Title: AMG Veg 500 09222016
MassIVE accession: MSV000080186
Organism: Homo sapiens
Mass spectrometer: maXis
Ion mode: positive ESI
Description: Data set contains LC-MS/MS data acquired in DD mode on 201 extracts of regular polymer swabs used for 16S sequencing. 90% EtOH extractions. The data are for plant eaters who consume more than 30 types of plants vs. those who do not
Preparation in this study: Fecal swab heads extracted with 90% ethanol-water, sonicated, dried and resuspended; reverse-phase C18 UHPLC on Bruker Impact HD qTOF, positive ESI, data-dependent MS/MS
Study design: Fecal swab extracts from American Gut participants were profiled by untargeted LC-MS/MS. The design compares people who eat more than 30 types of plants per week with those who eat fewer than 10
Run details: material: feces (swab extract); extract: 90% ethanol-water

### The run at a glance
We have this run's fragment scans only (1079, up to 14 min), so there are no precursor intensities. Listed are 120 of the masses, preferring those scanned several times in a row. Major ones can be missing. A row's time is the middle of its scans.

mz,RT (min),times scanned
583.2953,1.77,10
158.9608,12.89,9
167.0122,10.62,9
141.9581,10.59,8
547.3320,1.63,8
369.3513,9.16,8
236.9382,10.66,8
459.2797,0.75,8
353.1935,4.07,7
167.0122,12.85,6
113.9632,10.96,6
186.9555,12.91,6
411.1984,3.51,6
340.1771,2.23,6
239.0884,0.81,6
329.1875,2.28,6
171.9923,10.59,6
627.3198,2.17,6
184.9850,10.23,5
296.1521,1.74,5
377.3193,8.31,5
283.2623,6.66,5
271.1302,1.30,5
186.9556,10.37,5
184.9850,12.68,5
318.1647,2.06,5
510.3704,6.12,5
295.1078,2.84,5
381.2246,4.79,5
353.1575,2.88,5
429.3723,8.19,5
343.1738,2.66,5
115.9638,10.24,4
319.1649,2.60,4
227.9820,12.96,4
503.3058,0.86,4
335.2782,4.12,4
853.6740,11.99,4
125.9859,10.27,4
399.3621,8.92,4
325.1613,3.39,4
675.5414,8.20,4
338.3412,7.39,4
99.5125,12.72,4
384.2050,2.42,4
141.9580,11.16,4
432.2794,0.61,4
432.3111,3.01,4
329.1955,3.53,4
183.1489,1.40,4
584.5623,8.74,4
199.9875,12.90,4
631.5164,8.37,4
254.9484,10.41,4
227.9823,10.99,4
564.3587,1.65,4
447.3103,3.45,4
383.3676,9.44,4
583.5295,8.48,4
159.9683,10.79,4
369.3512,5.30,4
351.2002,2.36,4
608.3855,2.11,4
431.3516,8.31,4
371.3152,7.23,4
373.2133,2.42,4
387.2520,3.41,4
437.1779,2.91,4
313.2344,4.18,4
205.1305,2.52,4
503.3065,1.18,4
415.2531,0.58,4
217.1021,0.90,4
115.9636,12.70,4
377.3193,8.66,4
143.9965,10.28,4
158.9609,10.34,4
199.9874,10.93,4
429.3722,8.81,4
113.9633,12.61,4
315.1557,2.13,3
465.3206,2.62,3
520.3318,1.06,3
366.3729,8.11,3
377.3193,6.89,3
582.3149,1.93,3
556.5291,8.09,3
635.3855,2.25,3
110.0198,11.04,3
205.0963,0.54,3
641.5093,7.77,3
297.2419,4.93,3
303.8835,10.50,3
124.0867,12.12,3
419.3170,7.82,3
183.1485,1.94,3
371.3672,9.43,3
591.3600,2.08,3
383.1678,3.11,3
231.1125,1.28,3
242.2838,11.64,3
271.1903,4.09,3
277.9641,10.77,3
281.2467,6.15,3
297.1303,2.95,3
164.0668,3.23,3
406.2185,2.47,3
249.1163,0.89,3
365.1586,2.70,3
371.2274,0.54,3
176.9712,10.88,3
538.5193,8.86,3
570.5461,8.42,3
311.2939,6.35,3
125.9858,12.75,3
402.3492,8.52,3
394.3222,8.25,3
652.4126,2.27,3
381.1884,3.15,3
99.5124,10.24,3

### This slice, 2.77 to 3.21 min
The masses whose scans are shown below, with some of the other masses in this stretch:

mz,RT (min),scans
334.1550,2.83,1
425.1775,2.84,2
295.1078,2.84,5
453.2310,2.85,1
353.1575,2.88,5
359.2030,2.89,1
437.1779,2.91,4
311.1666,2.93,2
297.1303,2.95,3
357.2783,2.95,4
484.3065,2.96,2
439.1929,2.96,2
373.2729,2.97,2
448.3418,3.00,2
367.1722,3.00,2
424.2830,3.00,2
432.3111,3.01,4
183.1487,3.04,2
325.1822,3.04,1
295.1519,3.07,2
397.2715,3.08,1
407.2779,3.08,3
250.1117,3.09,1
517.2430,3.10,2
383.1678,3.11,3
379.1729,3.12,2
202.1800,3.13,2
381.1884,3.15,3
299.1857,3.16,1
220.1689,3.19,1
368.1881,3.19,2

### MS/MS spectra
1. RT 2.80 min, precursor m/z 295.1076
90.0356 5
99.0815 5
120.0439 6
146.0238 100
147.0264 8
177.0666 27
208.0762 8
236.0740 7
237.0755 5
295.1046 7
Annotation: [M+H]+ of C17H14N2O3, probably cyclopenin, CN1C(=O)c2ccccc2N=C(O)C12OC2c1ccccc1. This scan alone may not settle the call.
Assigned peaks:
- m/z 120.0439 C7H6NO+ loss of C10H9NO2
- m/z 295.1046 C17H15N2O3+ (precursor)
Possible structures for C17H14N2O3 [M+H]+ (probability):
- cyclopenin, CN1C(=O)c2ccccc2N=C(O)C12OC2c1ccccc1, p=76%
- something else, p=24%

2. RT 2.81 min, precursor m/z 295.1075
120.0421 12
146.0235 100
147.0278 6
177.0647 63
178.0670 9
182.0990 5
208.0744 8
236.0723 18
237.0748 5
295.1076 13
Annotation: [M+H]+ of C17H14N2O3, probably cyclopenin, CN1C(=O)c2ccccc2N=C(O)C12OC2c1ccccc1. This scan alone may not settle the call.
Assigned peaks:
- m/z 177.0647 C9H9N2O2+ loss of C8H6O
- m/z 208.0744 C14H10NO+ loss of C3H5NO2
- m/z 295.1076 C17H15N2O3+ (precursor)
Possible structures for C17H14N2O3 [M+H]+ (probability):
- cyclopenin, CN1C(=O)c2ccccc2N=C(O)C12OC2c1ccccc1, p=76%
- something else, p=24%

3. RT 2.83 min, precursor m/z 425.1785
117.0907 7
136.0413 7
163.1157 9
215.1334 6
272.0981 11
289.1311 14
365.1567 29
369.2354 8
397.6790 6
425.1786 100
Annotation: Losses from the precursor: C2H4O2 to 365.1567. Low-mass fragments fit 117.0907 C6H13O2+.

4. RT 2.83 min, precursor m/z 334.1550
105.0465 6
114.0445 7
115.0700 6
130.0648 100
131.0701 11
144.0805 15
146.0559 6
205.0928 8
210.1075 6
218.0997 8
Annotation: Tentatively O=C(O)C(Cc1c[nH]c2ccccc12)NCc1c[nH]c2ccccc12 or a related isomer (C20H19N3O2, [M+H]+).
Assigned peaks:
- m/z 130.0648 C9H8N+
- m/z 144.0805 C10H10N+ loss of C10H10N2O2
Possible structures for C20H19N3O2 [M+H]+ (probability):
- O=C(O)C(Cc1c[nH]c2ccccc12)NCc1c[nH]c2ccccc12, p=15%
- something else, p=85%

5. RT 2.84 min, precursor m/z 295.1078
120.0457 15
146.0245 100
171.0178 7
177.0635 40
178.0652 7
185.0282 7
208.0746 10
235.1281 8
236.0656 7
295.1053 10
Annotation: Best ion formula, uncertain: C17H15N2O3+.

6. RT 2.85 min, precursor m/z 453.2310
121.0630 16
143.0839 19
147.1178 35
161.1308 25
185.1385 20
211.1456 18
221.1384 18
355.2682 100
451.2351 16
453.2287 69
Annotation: No annotation.

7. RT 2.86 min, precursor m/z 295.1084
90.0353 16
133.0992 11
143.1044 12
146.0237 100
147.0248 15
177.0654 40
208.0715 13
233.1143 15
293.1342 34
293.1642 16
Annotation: Best ion formula, uncertain: C17H15N2O3+. This scan alone may not settle the call.

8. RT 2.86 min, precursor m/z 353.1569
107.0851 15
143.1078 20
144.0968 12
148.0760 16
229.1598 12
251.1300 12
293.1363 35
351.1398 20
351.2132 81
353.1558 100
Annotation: Best ion formula, uncertain: C16H26NaO7+. This scan alone may not settle the call.

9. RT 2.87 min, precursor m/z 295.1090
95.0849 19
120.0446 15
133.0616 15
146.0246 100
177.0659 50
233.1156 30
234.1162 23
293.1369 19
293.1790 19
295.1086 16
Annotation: Low-mass fragments fit 95.0849 C7H11+.

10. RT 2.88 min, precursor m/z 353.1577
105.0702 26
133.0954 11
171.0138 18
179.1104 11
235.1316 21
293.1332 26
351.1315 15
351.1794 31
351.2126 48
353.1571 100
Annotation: Best ion formula, uncertain: C16H26NaO7+. This scan alone may not settle the call.

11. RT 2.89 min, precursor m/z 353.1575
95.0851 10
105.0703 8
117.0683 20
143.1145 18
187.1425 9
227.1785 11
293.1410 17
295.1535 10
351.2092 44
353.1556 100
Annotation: Low-mass fragments fit 95.0851 C7H11+.

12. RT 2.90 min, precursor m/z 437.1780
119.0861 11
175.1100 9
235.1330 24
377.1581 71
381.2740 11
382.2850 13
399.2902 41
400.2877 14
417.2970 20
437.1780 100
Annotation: Composition C20H30NaO9+; not identified further. This scan alone may not settle the call.

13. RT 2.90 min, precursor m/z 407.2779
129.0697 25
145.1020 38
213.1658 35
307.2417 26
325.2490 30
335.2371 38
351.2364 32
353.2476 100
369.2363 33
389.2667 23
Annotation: Composition C24H39O5+; not identified further.

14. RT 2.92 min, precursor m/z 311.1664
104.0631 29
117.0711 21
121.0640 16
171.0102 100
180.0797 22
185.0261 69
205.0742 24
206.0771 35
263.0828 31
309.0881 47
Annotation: No annotation.

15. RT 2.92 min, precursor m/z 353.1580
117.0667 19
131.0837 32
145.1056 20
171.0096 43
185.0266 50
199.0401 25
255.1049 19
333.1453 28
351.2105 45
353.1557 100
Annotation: Best ion formula, uncertain: C16H26NaO7+. This scan alone may not settle the call. Much of the strong signal is not assigned to this ion.

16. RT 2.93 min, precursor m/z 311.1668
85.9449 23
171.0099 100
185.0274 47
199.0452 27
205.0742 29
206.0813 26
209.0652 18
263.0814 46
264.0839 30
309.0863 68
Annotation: Unknown.

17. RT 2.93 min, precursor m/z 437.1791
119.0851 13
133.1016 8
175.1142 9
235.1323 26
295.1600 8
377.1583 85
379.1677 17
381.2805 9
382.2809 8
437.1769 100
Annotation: Composition C20H30NaO9+; not identified further. This scan alone may not settle the call.
Assigned peaks:
- m/z 119.0851 C9H11+
- m/z 133.1016 C10H13+
- m/z 235.1323 C14H19O3+
- m/z 377.1583 C20H25O7+
- m/z 437.1769 C20H30NaO9+ (precursor)

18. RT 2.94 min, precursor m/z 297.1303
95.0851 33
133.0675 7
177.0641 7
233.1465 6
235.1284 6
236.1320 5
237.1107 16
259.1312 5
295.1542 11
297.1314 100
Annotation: Best ion formula, uncertain: C13H22NaO6+.

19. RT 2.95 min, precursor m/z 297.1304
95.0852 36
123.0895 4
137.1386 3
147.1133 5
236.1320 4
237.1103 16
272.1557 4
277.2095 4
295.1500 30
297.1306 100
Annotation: Best ion formula, uncertain: C13H22NaO6+.

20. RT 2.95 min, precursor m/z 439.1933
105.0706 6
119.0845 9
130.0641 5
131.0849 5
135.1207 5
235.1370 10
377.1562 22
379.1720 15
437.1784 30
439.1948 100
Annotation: Best ion formula, uncertain: C20H32NaO9+. This scan alone may not settle the call.

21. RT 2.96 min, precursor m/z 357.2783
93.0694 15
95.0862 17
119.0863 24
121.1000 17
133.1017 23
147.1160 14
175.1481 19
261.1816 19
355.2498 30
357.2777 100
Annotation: Composition C24H37O2+; not identified further.

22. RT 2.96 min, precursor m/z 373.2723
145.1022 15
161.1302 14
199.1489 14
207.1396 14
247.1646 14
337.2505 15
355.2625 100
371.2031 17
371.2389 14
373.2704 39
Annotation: Composition C24H37O3+; not identified further.

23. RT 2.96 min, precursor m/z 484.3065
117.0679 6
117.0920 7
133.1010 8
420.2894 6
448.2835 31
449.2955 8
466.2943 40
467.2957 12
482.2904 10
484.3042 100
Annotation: Losses from the precursor: H2O to 466.2943, CH2O2 + H2O to 420.2894. Low-mass fragments fit 133.1010 C10H13+.

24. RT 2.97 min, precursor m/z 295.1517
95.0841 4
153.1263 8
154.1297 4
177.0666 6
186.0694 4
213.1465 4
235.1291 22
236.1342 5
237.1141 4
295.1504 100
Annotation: Best ion formula, uncertain: C14H24NaO5+. This scan alone may not settle the call.
Assigned peaks:
- m/z 153.1263 C10H17O+ loss of C4H7NaO4
- m/z 213.1465 C10H22NaO3+ loss of C4H2O2
- m/z 235.1291 C12H20NaO3+ loss of C2H4O2
- m/z 295.1504 C14H24NaO5+ (precursor)
Possible structures for C14H24O5 [M+Na]+ (probability):
- CC(=O)OC1CC(C(C)(C)O)C(OC(C)=O)CC1C, p=14%
- something else, p=86%

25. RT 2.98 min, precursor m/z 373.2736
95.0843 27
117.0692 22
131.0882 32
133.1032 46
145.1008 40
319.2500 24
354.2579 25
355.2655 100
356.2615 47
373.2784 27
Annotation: Composition C24H37O3+; not identified further. Much of the strong signal is not assigned to this ion.

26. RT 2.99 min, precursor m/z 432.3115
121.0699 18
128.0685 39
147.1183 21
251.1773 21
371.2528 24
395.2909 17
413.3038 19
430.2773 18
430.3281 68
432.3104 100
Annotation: Best ion formula, uncertain: C26H42NO4+. This scan alone may not settle the call.

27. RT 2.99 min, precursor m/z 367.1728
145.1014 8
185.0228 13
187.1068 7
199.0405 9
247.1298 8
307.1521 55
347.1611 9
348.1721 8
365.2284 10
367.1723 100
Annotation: Best ion formula, uncertain: C17H28NaO7+. This scan alone may not settle the call.

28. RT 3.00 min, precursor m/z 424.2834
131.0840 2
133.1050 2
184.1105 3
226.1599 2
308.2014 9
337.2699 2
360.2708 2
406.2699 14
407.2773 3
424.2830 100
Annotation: Best ion formula, uncertain: C27H38NO3+. This scan alone may not settle the call.

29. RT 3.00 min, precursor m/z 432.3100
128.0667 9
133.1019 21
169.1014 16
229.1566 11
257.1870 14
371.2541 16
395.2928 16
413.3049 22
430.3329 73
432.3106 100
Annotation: Best ion formula, uncertain: C26H42NO4+.

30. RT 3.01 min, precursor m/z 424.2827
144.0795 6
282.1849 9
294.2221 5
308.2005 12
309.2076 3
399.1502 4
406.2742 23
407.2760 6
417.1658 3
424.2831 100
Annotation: Best ion formula, uncertain: C27H38NO3+. This scan alone may not settle the call.
Assigned peaks:
- m/z 144.0795 C10H10N+
- m/z 282.1849 C19H24NO+ loss of C8H14O2
- m/z 308.2005 C21H26NO+ loss of C6H12O2
- m/z 309.2076 C21H27NO+•
- m/z 406.2742 C27H36NO2+ loss of H2O
- m/z 424.2831 C27H38NO3+ (precursor)
Possible structures for C27H37NO3 [M+H]+ (probability):
- Cc1c(NC(=O)CC(C)(C)C)c(C)c2c(c1C(C)O)OCC2c1ccc(C(C)C)cc1, p=15%
- something else, p=85%

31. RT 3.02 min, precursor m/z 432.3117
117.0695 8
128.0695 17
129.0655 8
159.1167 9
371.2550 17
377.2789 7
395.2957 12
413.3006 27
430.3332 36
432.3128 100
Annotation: Low-mass fragments fit 159.1167 C12H15+, 129.0655 C5H9N2O2+, 117.0695 C9H9+.

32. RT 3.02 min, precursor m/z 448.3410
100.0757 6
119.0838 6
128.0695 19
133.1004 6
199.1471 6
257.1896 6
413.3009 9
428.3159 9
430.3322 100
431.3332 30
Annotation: Composition C27H46NO4+; not identified further. Class: Steroids and steroid derivatives.
Assigned peaks:
- m/z 100.0757 C5H10NO+
- m/z 128.0695 C6H10NO2+
- m/z 133.1004 C10H13+
- m/z 199.1471 C15H19+
- m/z 257.1896 C18H25O+ loss of C9H21NO3
- m/z 430.3322 C27H44NO3+ loss of H2O

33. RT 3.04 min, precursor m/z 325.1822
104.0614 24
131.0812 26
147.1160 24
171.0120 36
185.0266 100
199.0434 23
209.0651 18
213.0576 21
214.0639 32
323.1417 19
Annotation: Best ion formula, uncertain: C18H29O3S+.

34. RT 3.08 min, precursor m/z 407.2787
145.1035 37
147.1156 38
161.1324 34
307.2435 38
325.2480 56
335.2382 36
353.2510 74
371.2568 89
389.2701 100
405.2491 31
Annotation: Composition C24H39O5+; not identified further.

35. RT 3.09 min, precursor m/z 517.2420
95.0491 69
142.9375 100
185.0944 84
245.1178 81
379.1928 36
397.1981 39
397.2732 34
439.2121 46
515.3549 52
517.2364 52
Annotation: Low-mass fragments fit 95.0491 C6H7O+.

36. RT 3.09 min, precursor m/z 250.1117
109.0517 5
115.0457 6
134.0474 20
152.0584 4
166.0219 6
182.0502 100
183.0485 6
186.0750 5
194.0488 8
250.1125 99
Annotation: Best ion formula, uncertain: C11H16N5S+. This scan alone may not settle the call.

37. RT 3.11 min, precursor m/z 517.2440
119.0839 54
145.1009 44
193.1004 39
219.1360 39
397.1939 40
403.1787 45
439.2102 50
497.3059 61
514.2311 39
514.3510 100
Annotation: Low-mass fragments fit 145.1009 C11H13+.

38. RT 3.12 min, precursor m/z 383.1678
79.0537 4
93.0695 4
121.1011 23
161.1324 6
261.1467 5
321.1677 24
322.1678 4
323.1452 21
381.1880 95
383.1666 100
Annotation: Likely formula C17H28O8 ([M+Na]+, ion C17H28NaO8+).

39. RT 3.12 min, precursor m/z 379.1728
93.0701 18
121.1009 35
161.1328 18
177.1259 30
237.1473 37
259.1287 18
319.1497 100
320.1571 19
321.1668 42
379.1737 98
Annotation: Likely formula C18H28O7 ([M+Na]+, ion C18H28NaO7+).
Assigned peaks:
- m/z 93.0701 C7H9+
- m/z 121.1009 C9H13+
- m/z 161.1328 C12H17+
- m/z 177.1259 C12H17O+
- m/z 237.1473 C14H21O3+ loss of C4H7NaO4
- m/z 259.1287 C14H20NaO3+ loss of C4H8O4
- m/z 319.1497 C16H24NaO5+ loss of C2H4O2
- m/z 320.1571 C16H25NaO5+•
- m/z 321.1668 C16H26NaO5+ loss of C2H2O2
- m/z 379.1737 C18H28NaO7+ (precursor)

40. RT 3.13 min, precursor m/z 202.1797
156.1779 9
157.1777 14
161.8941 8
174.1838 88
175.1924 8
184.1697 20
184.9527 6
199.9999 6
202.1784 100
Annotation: Likely formula C11H23NO2 ([M+H]+, ion C11H24NO2+). This scan alone may not settle the call.
Assigned peaks:
- m/z 174.1838 C10H24NO+ loss of CO
- m/z 184.1697 C11H22NO+ loss of H2O
- m/z 202.1784 C11H24NO2+ (precursor)

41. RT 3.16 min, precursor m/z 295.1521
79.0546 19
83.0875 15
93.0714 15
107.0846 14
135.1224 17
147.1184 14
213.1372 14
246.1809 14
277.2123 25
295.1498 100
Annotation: Best ion formula, uncertain: C14H24NaO5+. This scan alone may not settle the call. Much of the strong signal is not assigned to this ion.

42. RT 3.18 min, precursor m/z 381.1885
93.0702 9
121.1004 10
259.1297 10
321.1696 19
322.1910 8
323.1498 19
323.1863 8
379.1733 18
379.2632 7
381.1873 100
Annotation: Composition C18H30NaO7+; not identified further. This scan alone may not settle the call.

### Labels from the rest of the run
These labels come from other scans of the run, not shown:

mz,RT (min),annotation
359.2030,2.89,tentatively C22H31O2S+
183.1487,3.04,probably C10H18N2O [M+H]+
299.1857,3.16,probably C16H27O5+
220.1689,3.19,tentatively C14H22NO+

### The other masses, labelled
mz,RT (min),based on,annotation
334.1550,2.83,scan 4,"tentatively O=C(O)C(Cc1c[nH]c2ccccc12)NCc1c[nH]c2ccccc12 or an isomer, C20H19N3O2 [M+H]+"
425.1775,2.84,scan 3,no label
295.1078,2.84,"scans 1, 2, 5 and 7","likely cyclopenin, C17H14N2O3 [M+H]+"
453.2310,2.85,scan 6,no label
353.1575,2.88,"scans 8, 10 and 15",tentatively C16H26NaO7+
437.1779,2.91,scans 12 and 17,probably C20H30NaO9+
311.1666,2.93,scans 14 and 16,no label
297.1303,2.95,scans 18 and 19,tentatively C13H22NaO6+
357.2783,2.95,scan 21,probably C24H37O2+
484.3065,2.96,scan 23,no label
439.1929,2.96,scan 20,tentatively C20H32NaO9+
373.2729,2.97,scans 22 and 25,probably C24H37O3+
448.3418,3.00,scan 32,C27H46NO4+
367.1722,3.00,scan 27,tentatively C17H28NaO7+
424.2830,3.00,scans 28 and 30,tentatively C27H38NO3+
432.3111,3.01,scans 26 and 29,tentatively C26H42NO4+
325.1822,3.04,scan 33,tentatively C18H29O3S+
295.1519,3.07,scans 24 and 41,tentatively C14H24NaO5+
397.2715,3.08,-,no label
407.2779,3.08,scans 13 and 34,probably C24H39O5+
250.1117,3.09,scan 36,tentatively C11H16N5S+
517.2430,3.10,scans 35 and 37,no label
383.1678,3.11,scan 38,probably C17H28O8 [M+Na]+
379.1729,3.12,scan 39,probably C18H28O7 [M+Na]+
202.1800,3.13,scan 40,probably C11H23NO2 [M+H]+
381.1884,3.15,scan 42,probably C18H30NaO7+
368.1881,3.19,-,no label